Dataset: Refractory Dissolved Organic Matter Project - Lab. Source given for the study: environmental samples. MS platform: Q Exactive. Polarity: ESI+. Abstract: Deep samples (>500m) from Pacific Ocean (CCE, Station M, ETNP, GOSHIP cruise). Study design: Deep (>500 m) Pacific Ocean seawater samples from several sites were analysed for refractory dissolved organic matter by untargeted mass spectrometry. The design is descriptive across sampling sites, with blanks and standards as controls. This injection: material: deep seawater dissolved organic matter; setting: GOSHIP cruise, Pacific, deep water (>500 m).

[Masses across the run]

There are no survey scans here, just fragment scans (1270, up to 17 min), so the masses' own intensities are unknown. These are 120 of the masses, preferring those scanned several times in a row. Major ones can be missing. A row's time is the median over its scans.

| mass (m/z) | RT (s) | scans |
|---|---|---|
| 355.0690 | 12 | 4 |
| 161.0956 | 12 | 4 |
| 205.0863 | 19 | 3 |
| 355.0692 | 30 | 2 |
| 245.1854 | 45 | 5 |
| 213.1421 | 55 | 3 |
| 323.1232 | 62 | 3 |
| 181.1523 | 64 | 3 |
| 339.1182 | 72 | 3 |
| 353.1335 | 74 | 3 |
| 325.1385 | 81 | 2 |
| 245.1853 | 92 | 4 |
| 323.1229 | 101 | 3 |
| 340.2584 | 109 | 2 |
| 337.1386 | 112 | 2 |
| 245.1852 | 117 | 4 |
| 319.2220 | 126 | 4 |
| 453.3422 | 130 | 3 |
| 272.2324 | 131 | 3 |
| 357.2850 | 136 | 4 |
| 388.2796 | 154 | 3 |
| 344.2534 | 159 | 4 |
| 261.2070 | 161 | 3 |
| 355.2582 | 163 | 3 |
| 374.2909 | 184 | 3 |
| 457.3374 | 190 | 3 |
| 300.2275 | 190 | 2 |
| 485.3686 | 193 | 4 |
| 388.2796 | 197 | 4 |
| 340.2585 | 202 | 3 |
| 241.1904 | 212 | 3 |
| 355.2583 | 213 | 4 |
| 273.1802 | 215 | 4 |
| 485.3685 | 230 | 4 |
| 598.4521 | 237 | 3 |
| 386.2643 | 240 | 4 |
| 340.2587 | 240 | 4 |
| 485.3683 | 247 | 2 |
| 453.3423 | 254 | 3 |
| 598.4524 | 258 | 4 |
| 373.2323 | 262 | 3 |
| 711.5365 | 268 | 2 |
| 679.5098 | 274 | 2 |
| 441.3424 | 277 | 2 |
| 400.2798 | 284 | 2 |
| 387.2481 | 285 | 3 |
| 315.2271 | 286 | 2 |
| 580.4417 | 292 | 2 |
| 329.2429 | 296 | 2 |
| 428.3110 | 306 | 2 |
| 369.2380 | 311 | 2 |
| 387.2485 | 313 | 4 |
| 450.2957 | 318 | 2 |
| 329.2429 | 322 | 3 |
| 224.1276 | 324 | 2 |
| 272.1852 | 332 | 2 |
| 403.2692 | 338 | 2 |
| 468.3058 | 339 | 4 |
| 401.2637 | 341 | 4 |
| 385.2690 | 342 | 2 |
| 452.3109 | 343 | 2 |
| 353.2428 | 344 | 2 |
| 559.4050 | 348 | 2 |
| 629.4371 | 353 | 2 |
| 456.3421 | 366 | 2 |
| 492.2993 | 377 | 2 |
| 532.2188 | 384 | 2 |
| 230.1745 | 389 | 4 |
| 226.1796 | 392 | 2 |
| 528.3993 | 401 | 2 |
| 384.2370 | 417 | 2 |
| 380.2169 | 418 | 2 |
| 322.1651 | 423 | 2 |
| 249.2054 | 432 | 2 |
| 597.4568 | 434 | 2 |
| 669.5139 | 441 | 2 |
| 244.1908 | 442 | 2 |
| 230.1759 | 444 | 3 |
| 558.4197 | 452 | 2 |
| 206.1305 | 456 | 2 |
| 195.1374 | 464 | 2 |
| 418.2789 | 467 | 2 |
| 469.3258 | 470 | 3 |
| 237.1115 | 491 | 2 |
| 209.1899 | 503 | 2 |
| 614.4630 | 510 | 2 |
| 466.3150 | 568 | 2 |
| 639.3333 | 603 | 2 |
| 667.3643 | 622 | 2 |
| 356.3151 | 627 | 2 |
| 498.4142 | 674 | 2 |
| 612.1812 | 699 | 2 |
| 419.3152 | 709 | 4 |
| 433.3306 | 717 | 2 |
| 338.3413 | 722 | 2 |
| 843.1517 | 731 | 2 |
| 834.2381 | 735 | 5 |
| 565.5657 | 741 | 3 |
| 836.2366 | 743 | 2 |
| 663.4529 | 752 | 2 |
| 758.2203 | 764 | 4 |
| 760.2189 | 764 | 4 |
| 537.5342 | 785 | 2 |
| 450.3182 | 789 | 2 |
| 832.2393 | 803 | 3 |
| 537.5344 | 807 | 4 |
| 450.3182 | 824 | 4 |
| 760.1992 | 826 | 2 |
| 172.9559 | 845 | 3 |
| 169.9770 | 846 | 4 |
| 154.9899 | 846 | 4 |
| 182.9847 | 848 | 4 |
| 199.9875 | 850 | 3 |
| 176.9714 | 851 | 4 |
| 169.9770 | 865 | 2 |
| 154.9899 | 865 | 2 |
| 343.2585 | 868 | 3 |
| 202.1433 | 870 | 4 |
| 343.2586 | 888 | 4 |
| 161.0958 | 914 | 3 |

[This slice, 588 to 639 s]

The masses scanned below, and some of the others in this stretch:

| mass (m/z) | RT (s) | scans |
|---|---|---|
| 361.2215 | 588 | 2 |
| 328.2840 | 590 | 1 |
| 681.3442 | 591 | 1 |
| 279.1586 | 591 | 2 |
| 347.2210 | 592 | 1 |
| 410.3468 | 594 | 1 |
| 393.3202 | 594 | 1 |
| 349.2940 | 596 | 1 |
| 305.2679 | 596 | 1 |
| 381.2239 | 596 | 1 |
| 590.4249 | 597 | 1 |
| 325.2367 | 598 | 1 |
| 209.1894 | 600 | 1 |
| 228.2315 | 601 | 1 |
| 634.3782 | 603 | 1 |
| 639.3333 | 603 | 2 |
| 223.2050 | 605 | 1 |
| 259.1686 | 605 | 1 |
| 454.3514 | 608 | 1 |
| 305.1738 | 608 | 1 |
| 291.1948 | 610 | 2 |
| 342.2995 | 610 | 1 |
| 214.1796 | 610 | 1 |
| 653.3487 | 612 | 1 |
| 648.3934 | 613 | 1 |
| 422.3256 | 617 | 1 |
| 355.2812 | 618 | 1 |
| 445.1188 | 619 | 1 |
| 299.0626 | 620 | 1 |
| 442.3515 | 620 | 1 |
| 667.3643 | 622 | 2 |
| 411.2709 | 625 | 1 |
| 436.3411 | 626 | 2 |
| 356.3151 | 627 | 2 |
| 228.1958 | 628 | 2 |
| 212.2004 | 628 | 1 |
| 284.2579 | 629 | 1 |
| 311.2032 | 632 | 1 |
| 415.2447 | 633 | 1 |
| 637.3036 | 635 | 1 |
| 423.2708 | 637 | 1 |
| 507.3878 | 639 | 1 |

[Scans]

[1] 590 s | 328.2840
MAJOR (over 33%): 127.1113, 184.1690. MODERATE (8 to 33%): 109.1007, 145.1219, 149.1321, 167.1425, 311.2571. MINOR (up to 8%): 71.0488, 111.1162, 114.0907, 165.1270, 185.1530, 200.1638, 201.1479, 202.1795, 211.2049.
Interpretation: The ion is C19H38NO3+. (p = 1.00).
Peak formulas, by exact mass:
  311.2571 = C19H35O3+ (NH3 lost)
  211.2049 = C14H27O+
  202.1795 = C11H24NO2+
  201.1479 = C11H21O3+
  200.1638 = C11H22NO2+
  185.1530 = C11H21O2+
  184.1690 = C11H22NO+
  167.1425 = C11H19O+
  165.1270 = C11H17O+
  149.1321 = C11H17+
  145.1219 = C8H17O2+
  127.1113 = C8H15O+
  111.1162 = C8H15+
  109.1007 = C8H13+
  71.0488 = C4H7O+

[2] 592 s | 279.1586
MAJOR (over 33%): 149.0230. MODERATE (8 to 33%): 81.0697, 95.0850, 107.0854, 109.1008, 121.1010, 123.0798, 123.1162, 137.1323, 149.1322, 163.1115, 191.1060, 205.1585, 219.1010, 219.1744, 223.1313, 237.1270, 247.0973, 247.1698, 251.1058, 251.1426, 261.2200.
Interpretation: Likely formula C16H22O4 ([M+H]+, ion C16H23O4+). (p = 1.00). Class: Benzene and substituted derivatives.
Peak formulas, by exact mass:
  223.1313 = C13H19O3+ (C3H4O lost)
  219.1010 = C13H15O3+ (C3H8O lost)
  205.1585 = C14H21O+ (C2H2O3 lost)
  191.1060 = C12H15O2+ (C4H8O2 lost)
  163.1115 = C11H15O+
  149.1322 = C11H17+
  149.0230 = C8H5O3+
  137.1323 = C10H17+
  123.1162 = C9H15+
  123.0798 = C8H11O+
  121.1010 = C9H13+
  109.1008 = C8H13+
  107.0854 = C8H11+
  95.0850 = C7H11+
  81.0697 = C6H9+

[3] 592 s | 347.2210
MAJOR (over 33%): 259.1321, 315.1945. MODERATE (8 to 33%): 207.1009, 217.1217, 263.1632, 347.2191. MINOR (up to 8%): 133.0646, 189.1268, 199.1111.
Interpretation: Likely formula C21H30O4 ([M+H]+, ion C21H31O4+). (p = 0.92).
Peak formulas, by exact mass:
  347.2191 = C21H31O4+ (precursor)
  315.1945 = C20H27O3+ (CH4O lost)
  263.1632 = C16H23O3+ (C5H8O lost)
  259.1321 = C16H19O3+ (C5H12O lost)
  217.1217 = C14H17O2+
  207.1009 = C12H15O3+
  199.1111 = C14H15O+
  189.1268 = C13H17O+
  133.0646 = C9H9O+

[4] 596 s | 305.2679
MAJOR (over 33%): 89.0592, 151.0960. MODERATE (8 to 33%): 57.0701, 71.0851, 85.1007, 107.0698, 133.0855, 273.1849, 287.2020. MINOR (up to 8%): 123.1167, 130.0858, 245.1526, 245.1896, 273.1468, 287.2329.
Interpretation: Likely formula C17H36O4 ([M+H]+, ion C17H37O4+). (p = 0.98). Class: Organooxygen compounds.
Candidates for C17H36O4 [M+H]+, with the chance of each:
  2-[2-(2-undecoxyethoxy)ethoxy]ethanol, CCCCCCCCCCCOCCOCCOCCO, p=0.44
  something else, p=0.56
Peak formulas, by exact mass:
  151.0960 = C6H15O4+
  123.1167 = C9H15+
  107.0698 = C4H11O3+
  85.1007 = C6H13+
  71.0851 = C5H11+
  57.0701 = C4H9+

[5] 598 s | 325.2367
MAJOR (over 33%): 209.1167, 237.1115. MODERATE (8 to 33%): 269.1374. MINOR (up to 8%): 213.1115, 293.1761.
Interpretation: Tentative composition C19H33O4+. The call may need more than this one scan. Much of the strong signal is not assigned to this ion.

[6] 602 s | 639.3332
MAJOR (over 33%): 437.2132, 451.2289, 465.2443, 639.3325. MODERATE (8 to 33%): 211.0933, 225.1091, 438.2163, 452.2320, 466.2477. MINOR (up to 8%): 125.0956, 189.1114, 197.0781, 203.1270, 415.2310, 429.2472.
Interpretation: Likely formula C31H52O12 ([M+Na]+, ion C31H52NaO12+). (p = 0.98).
Peak formulas, by exact mass:
  639.3325 = C31H52NaO12+ (precursor)
  465.2443 = C23H38NaO8+
  451.2289 = C22H36NaO8+
  437.2132 = C21H34NaO8+
  429.2472 = C22H37O8+
  415.2310 = C21H35O8+
  225.1091 = C10H18NaO4+
  211.0933 = C9H16NaO4+
  203.1270 = C10H19O4+
  197.0781 = C8H14NaO4+
  189.1114 = C9H17O4+
  125.0956 = C8H13O+

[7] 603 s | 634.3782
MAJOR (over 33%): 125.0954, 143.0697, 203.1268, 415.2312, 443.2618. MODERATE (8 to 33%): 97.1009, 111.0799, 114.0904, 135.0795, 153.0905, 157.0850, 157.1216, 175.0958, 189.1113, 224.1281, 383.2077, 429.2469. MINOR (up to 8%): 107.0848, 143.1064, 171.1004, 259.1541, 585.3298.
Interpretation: Comes out with scan 6, and the two masses fit one molecule, C31H52O12, as [M+Na]+ there and [M+NH4]+ here. That would make the ion C31H56NO12+.
Peak formulas, by exact mass:
  443.2618 = C23H39O8+
  429.2469 = C22H37O8+
  415.2312 = C21H35O8+
  259.1541 = C13H23O5+
  224.1281 = C12H18NO3+
  203.1268 = C10H19O4+
  189.1113 = C9H17O4+
  175.0958 = C8H15O4+
  171.1004 = C9H15O3+
  157.1216 = C9H17O2+
  157.0850 = C8H13O3+
  153.0905 = C9H13O2+
  143.1064 = C8H15O2+
  143.0697 = C7H11O3+
  135.0795 = C9H11O+
  125.0954 = C8H13O+
  111.0799 = C7H11O+
  107.0848 = C8H11+
  97.1009 = C7H13+

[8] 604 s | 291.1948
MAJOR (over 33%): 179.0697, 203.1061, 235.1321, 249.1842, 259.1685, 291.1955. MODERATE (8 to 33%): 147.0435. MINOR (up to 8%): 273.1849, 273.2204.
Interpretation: The ion is C18H27O3+. (p = 1.00). Class: Cinnamic acids and derivatives.
Peak formulas, by exact mass:
  291.1955 = C18H27O3+ (precursor)
  273.1849 = C18H25O2+ (H2O lost)
  259.1685 = C17H23O2+ (CH4O lost)
  249.1842 = C16H25O2+ (C2H2O lost)
  235.1321 = C14H19O3+ (C4H8 lost)
  203.1061 = C13H15O2+ (C5H12O lost)
  179.0697 = C10H11O3+
  147.0435 = C9H7O2+

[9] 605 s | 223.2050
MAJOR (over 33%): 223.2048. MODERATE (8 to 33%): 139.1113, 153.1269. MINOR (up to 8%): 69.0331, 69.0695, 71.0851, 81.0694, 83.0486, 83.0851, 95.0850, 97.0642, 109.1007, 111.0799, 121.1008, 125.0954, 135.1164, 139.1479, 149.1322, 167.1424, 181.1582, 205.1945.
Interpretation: Likely formula C15H26O ([M+H]+, ion C15H27O+). (p = 0.99).
Peak formulas, by exact mass:
  223.2048 = C15H27O+ (precursor)
  205.1945 = C15H25+ (H2O lost)
  181.1582 = C12H21O+ (C3H6 lost)
  167.1424 = C11H19O+ (C4H8 lost)
  153.1269 = C10H17O+ (C5H10 lost)
  149.1322 = C11H17+ (C4H10O lost)
  139.1479 = C10H19+ (C5H8O lost)
  139.1113 = C9H15O+ (C6H12 lost)
  135.1164 = C10H15+ (C5H12O lost)
  125.0954 = C8H13O+ (C7H14 lost)
  121.1008 = C9H13+
  111.0799 = C7H11O+
  109.1007 = C8H13+
  97.0642 = C6H9O+
  95.0850 = C7H11+
  83.0851 = C6H11+
  83.0486 = C5H7O+
  81.0694 = C6H9+
  71.0851 = C5H11+
  69.0695 = C5H9+
  69.0331 = C4H5O+

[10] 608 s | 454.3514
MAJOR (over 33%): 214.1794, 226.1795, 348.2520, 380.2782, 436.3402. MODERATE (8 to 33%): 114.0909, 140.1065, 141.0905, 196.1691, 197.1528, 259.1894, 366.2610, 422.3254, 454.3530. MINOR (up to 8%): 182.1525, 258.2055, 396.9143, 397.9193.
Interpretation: Tentative composition C26H48NO5+. (p = 0.88).
Peak formulas, by exact mass:
  454.3530 = C26H48NO5+ (precursor)
  436.3402 = C26H46NO4+ (H2O lost)
  422.3254 = C25H44NO4+ (CH4O lost)
  380.2782 = C22H38NO4+ (C4H10O lost)
  366.2610 = C21H36NO4+ (C5H12O lost)
  259.1894 = C14H27O4+
  258.2055 = C14H28NO3+
  226.1795 = C13H24NO2+
  214.1794 = C12H24NO2+
  197.1528 = C12H21O2+
  196.1691 = C12H22NO+
  182.1525 = C11H20NO+
  141.0905 = C8H13O2+
  140.1065 = C8H14NO+
  114.0909 = C6H12NO+

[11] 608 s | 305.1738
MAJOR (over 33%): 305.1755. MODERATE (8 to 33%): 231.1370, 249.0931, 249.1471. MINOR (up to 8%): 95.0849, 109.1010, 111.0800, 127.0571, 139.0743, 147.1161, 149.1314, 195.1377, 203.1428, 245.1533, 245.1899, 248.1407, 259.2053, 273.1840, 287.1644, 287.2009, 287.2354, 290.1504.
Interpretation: Fragments with one fitting formula: 149.1314 C11H17+, 147.1161 C11H15+, 111.0800 C7H11O+, 109.1010 C8H13+, 95.0849 C7H11+.

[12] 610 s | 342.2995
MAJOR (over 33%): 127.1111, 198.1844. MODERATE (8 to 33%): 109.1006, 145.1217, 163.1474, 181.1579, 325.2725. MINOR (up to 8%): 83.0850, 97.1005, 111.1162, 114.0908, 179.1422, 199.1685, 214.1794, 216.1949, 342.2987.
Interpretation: The ion is C20H40NO3+. (p = 0.91).
Peak formulas, by exact mass:
  342.2987 = C20H40NO3+ (precursor)
  325.2725 = C20H37O3+ (NH3 lost)
  216.1949 = C12H26NO2+
  214.1794 = C12H24NO2+
  199.1685 = C12H23O2+
  198.1844 = C12H24NO+
  181.1579 = C12H21O+
  179.1422 = C12H19O+
  163.1474 = C12H19+
  145.1217 = C8H17O2+
  127.1111 = C8H15O+
  114.0908 = C6H12NO+
  111.1162 = C8H15+
  109.1006 = C8H13+
  97.1005 = C7H13+
  83.0850 = C6H11+

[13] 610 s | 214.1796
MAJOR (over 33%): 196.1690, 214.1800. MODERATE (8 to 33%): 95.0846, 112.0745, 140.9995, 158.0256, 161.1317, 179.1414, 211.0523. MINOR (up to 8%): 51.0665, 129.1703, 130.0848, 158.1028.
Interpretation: Tentative composition C12H24NO2+. (p = 0.84).
Peak formulas, by exact mass:
  214.1800 = C12H24NO2+ (precursor)
  196.1690 = C12H22NO+ (H2O lost)
  179.1414 = C12H19O+ (H2O + NH3 lost)
  161.1317 = C12H17+ (2 H2O + NH3 lost)
  130.0848 = C6H12NO2+ (C6H12 lost)
  112.0745 = C6H10NO+
  95.0846 = C7H11+

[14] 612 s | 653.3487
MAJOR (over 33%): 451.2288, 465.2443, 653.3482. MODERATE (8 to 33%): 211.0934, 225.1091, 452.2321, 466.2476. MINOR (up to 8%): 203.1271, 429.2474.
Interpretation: Likely formula C32H54O12 ([M+Na]+, ion C32H54NaO12+). (p = 0.98).
Peak formulas, by exact mass:
  653.3482 = C32H54NaO12+ (precursor)
  465.2443 = C23H38NaO8+
  451.2288 = C22H36NaO8+
  429.2474 = C22H37O8+
  225.1091 = C10H18NaO4+
  211.0934 = C9H16NaO4+
  203.1271 = C10H19O4+

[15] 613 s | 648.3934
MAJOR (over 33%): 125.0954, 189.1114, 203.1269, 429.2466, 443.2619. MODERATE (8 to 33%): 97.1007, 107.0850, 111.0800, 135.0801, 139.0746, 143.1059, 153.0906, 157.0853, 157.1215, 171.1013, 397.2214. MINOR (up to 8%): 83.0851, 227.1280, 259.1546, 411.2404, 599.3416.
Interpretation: Appears at about the same time as scan 14, and the two masses fit one molecule, C32H54O12, as [M+Na]+ there and [M+NH4]+ here. So this ion is probably C32H58NO12+.
Peak formulas, by exact mass:
  599.3416 = C31H51O11+
  443.2619 = C23H39O8+
  429.2466 = C22H37O8+
  397.2214 = C21H33O7+
  203.1269 = C10H19O4+
  189.1114 = C9H17O4+
  171.1013 = C9H15O3+
  157.1215 = C9H17O2+
  157.0853 = C8H13O3+
  153.0906 = C9H13O2+
  143.1059 = C8H15O2+
  139.0746 = C8H11O2+
  135.0801 = C9H11O+
  125.0954 = C8H13O+
  111.0800 = C7H11O+
  107.0850 = C8H11+
  97.1007 = C7H13+
  83.0851 = C6H11+

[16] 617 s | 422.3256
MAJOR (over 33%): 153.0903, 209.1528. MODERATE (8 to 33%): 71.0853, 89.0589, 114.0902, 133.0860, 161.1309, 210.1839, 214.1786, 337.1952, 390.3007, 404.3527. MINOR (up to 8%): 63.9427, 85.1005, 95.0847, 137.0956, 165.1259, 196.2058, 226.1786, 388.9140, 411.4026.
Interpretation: Tentative composition C25H44NO4+. (p = 0.79).
Candidates for C25H43NO4 [M+H]+, with the chance of each:
  CNC(=O)CCC(C)C1CCC2C3C(O)CC4CC(O)CCC4(C)C3CC(O)C12C, p=0.14
  something else, p=0.86
Peak formulas, by exact mass:
  226.1786 = C13H24NO2+
  214.1786 = C12H24NO2+
  210.1839 = C13H24NO+
  209.1528 = C13H21O2+
  196.2058 = C13H26N+
  165.1259 = C11H17O+
  161.1309 = C12H17+
  153.0903 = C9H13O2+
  137.0956 = C9H13O+
  114.0902 = C6H12NO+
  95.0847 = C7H11+
  85.1005 = C6H13+
  71.0853 = C5H11+

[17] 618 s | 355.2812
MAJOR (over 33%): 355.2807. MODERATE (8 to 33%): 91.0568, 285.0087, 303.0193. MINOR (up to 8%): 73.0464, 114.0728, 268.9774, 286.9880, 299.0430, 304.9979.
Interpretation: The ion is C19H40NaO4+. This ion alone may not settle the call.

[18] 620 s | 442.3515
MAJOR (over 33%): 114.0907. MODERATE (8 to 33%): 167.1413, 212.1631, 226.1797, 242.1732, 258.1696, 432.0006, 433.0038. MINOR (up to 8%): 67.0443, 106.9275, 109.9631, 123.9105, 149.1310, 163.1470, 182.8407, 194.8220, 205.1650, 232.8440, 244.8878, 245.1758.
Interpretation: Tentative composition C25H48NO5+. (p = 0.68).
Candidates for C25H47NO5 [M+H]+, with the chance of each:
  6-[(18-methoxy-18-oxooctadecanoyl)amino]hexanoic acid, COC(=O)CCCCCCCCCCCCCCCCC(=O)NCCCCCC(=O)O, p=0.38
  something else, p=0.62
Peak formulas, by exact mass:
  258.1696 = C13H24NO4+
  242.1732 = C13H24NO3+
  226.1797 = C13H24NO2+
  212.1631 = C12H22NO2+
  163.1470 = C12H19+
  149.1310 = C11H17+
  114.0907 = C6H12NO+

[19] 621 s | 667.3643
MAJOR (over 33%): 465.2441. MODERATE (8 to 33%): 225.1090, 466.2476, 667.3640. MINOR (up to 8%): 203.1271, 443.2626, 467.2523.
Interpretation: Likely formula C33H56O12 ([M+Na]+, ion C33H56NaO12+). (p = 0.99). Class: Glycerolipids.
Candidates for C33H56O12 [M+Na]+, with the chance of each:
  COC(=O)CCCCCCCC(=O)OCC(COC(=O)CCCCCCCC(=O)OC)OC(=O)CCCCCCCC(=O)OC (in silico), p=0.20
  something else, p=0.80
Peak formulas, by exact mass:
  667.3640 = C33H56NaO12+ (precursor)
  465.2441 = C23H38NaO8+
  443.2626 = C23H39O8+
  225.1090 = C10H18NaO4+
  203.1271 = C10H19O4+

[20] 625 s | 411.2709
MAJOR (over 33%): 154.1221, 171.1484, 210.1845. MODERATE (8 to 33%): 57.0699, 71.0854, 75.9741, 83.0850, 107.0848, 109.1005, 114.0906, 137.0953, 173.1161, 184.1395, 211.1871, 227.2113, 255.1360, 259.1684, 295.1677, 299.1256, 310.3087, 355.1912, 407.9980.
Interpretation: Fragments with one fitting formula: 171.1484 C9H19N2O+, 154.1221 C9H16NO+, 137.0953 C9H13O+, 114.0906 C6H12NO+, 109.1005 C8H13+, 107.0848 C8H11+, 83.0850 C6H11+, 71.0854 C5H11+, 57.0699 C4H9+.

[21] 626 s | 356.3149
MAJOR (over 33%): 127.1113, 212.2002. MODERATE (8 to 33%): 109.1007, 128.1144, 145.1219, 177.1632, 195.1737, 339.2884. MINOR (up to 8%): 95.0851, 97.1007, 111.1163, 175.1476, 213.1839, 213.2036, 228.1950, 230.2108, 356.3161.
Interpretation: The ion is C21H42NO3+. (p = 0.94).
Peak formulas, by exact mass:
  356.3161 = C21H42NO3+ (precursor)
  339.2884 = C21H39O3+ (NH3 lost)
  230.2108 = C13H28NO2+
  228.1950 = C13H26NO2+
  213.1839 = C13H25O2+
  212.2002 = C13H26NO+
  195.1737 = C13H23O+
  177.1632 = C13H21+
  175.1476 = C13H19+
  145.1219 = C8H17O2+
  127.1113 = C8H15O+
  111.1163 = C8H15+
  109.1007 = C8H13+
  97.1007 = C7H13+
  95.0851 = C7H11+

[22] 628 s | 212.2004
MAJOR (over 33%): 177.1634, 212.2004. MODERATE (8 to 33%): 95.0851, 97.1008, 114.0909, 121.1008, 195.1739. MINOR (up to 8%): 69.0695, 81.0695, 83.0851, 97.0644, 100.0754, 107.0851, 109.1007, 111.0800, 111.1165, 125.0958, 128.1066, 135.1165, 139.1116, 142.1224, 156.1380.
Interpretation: The ion is C13H26NO+. (p = 0.99).
Peak formulas, by exact mass:
  212.2004 = C13H26NO+ (precursor)
  195.1739 = C13H23O+ (NH3 lost)
  177.1634 = C13H21+ (H2O + NH3 lost)
  156.1380 = C9H18NO+ (C4H8 lost)
  142.1224 = C8H16NO+ (C5H10 lost)
  139.1116 = C9H15O+ (C4H11N lost)
  135.1165 = C10H15+
  128.1066 = C7H14NO+ (C6H12 lost)
  125.0958 = C8H13O+ (C5H13N lost)
  114.0909 = C6H12NO+ (C7H14 lost)
  111.1165 = C8H15+
  111.0800 = C7H11O+
  109.1007 = C8H13+
  107.0851 = C8H11+
  100.0754 = C5H10NO+
  97.1008 = C7H13+
  97.0644 = C6H9O+
  95.0851 = C7H11+
  83.0851 = C6H11+
  81.0695 = C6H9+
  69.0695 = C5H9+

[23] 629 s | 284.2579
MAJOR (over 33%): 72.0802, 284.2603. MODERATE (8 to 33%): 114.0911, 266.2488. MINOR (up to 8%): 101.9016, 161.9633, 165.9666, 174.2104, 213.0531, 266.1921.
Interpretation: The ion is C17H34NO2+. (p = 0.97).
Peak formulas, by exact mass:
  284.2603 = C17H34NO2+ (precursor)
  114.0911 = C6H12NO+
  72.0802 = C4H10N+

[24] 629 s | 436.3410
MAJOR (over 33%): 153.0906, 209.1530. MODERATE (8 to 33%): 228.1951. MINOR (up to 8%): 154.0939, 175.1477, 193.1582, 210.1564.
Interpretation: Tentative composition C26H46NO4+. (p = 0.77).
Peak formulas, by exact mass:
  228.1951 = C13H26NO2+
  209.1530 = C13H21O2+
  193.1582 = C13H21O+
  175.1477 = C13H19+
  153.0906 = C9H13O2+

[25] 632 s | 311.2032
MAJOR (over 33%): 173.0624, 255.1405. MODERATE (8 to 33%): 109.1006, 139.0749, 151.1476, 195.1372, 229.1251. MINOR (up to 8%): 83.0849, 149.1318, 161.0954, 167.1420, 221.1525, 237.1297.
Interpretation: Tentative composition C18H31O2S+. (p = 0.59).
Peak formulas, by exact mass:
  255.1405 = C14H23O2S+ (C4H8 lost)
  237.1297 = C14H21OS+ (C4H10O lost)
  229.1251 = C12H21O2S+ (C6H10 lost)
  221.1525 = C14H21O2+ (C4H10S lost)
  195.1372 = C12H19O2+
  173.0624 = C8H13O2S+
  167.1420 = C11H19O+
  161.0954 = C11H13O+
  151.1476 = C11H19+
  149.1318 = C11H17+
  139.0749 = C8H11O2+
  109.1006 = C8H13+
  83.0849 = C6H11+

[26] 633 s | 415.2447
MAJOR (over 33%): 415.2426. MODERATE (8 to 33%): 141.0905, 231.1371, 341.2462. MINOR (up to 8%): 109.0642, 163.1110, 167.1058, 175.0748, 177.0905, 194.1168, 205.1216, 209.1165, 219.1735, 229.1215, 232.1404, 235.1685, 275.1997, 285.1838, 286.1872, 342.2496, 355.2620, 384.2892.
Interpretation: Fragments with one fitting formula: 163.1110 C11H15O+, 141.0905 C8H13O2+, 109.0642 C7H9O+.

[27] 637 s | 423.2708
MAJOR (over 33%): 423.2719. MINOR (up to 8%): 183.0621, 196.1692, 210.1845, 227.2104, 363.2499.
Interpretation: Tentative composition C22H40NaO6+. A better scan would help confirm this.

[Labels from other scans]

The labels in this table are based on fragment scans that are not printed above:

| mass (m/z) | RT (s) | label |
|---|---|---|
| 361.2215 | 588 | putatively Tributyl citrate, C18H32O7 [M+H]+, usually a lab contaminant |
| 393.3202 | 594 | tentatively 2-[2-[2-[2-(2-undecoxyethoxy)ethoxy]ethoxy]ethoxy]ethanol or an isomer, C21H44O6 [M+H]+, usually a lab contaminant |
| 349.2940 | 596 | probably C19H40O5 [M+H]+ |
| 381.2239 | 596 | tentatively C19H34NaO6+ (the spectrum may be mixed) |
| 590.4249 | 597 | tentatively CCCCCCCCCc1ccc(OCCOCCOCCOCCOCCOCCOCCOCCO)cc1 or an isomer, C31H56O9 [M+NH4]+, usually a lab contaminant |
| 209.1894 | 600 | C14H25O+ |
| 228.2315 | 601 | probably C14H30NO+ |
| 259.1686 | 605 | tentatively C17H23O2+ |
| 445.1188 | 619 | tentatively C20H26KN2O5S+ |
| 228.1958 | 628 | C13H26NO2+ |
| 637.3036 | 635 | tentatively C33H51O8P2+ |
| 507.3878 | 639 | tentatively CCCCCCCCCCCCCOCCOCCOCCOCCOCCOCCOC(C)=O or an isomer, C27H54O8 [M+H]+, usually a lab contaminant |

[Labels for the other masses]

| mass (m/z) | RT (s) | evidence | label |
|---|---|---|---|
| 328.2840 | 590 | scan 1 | C19H38NO3+ |
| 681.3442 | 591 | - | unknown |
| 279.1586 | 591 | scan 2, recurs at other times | probably C16H22O4 [M+H]+ (perhaps background, or a peak's tail) |
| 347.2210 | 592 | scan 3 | probably C21H30O4 [M+H]+ |
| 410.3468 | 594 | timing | probably [M+NH4]+ of the molecule that gives 393.3202 (C21H44O6), usually a lab contaminant |
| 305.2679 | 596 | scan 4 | probably C17H36O4 [M+H]+ |
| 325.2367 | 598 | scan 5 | tentatively C19H33O4+ (the spectrum may be mixed) |
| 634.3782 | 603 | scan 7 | probably C31H52O12 [M+NH4]+ |
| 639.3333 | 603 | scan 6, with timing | probably [M+Na]+ of the molecule that gives 634.3782 (C31H52O12) |
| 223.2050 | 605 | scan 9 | probably C15H26O [M+H]+ |
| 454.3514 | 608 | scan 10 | tentatively C26H48NO5+ |
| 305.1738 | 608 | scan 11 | unknown |
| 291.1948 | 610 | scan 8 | C18H27O3+ |
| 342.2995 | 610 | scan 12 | C20H40NO3+ |
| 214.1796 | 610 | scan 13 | tentatively C12H24NO2+ |
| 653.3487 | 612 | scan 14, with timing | probably [M+Na]+ of the molecule that gives 648.3934 (C32H54O12) |
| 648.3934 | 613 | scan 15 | probably C32H54O12 [M+NH4]+ |
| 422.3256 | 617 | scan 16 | tentatively C25H44NO4+ |
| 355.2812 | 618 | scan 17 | probably C19H40NaO4+ |
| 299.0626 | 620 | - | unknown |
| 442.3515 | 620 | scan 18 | tentatively C25H48NO5+ |
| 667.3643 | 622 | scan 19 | probably C33H56O12 [M+Na]+ |
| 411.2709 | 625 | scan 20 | unknown |
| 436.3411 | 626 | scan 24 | tentatively C26H46NO4+ |
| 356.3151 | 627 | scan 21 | C21H42NO3+ |
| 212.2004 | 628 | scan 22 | C13H26NO+ |
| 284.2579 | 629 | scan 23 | C17H34NO2+ |
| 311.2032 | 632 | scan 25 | tentatively C18H31O2S+ |
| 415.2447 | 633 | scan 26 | unknown |
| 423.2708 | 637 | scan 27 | tentatively C22H40NaO6+ |

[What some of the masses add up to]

- At 594 s, 2 masses probably come from one molecule, tentatively 2-[2-[2-[2-(2-undecoxyethoxy)ethoxy]ethoxy]ethoxy]ethanol or an isomer (C21H44O6), usually a lab contaminant: 393.3202 [M+H]+ and 410.3468 [M+NH4]+.
- At 603 s, 2 masses probably come from one molecule, C31H52O12: 634.3782 [M+NH4]+ and 639.3333 [M+Na]+.
- At 613 s, 2 masses probably come from one molecule, C32H54O12: 648.3934 [M+NH4]+ and 653.3487 [M+Na]+.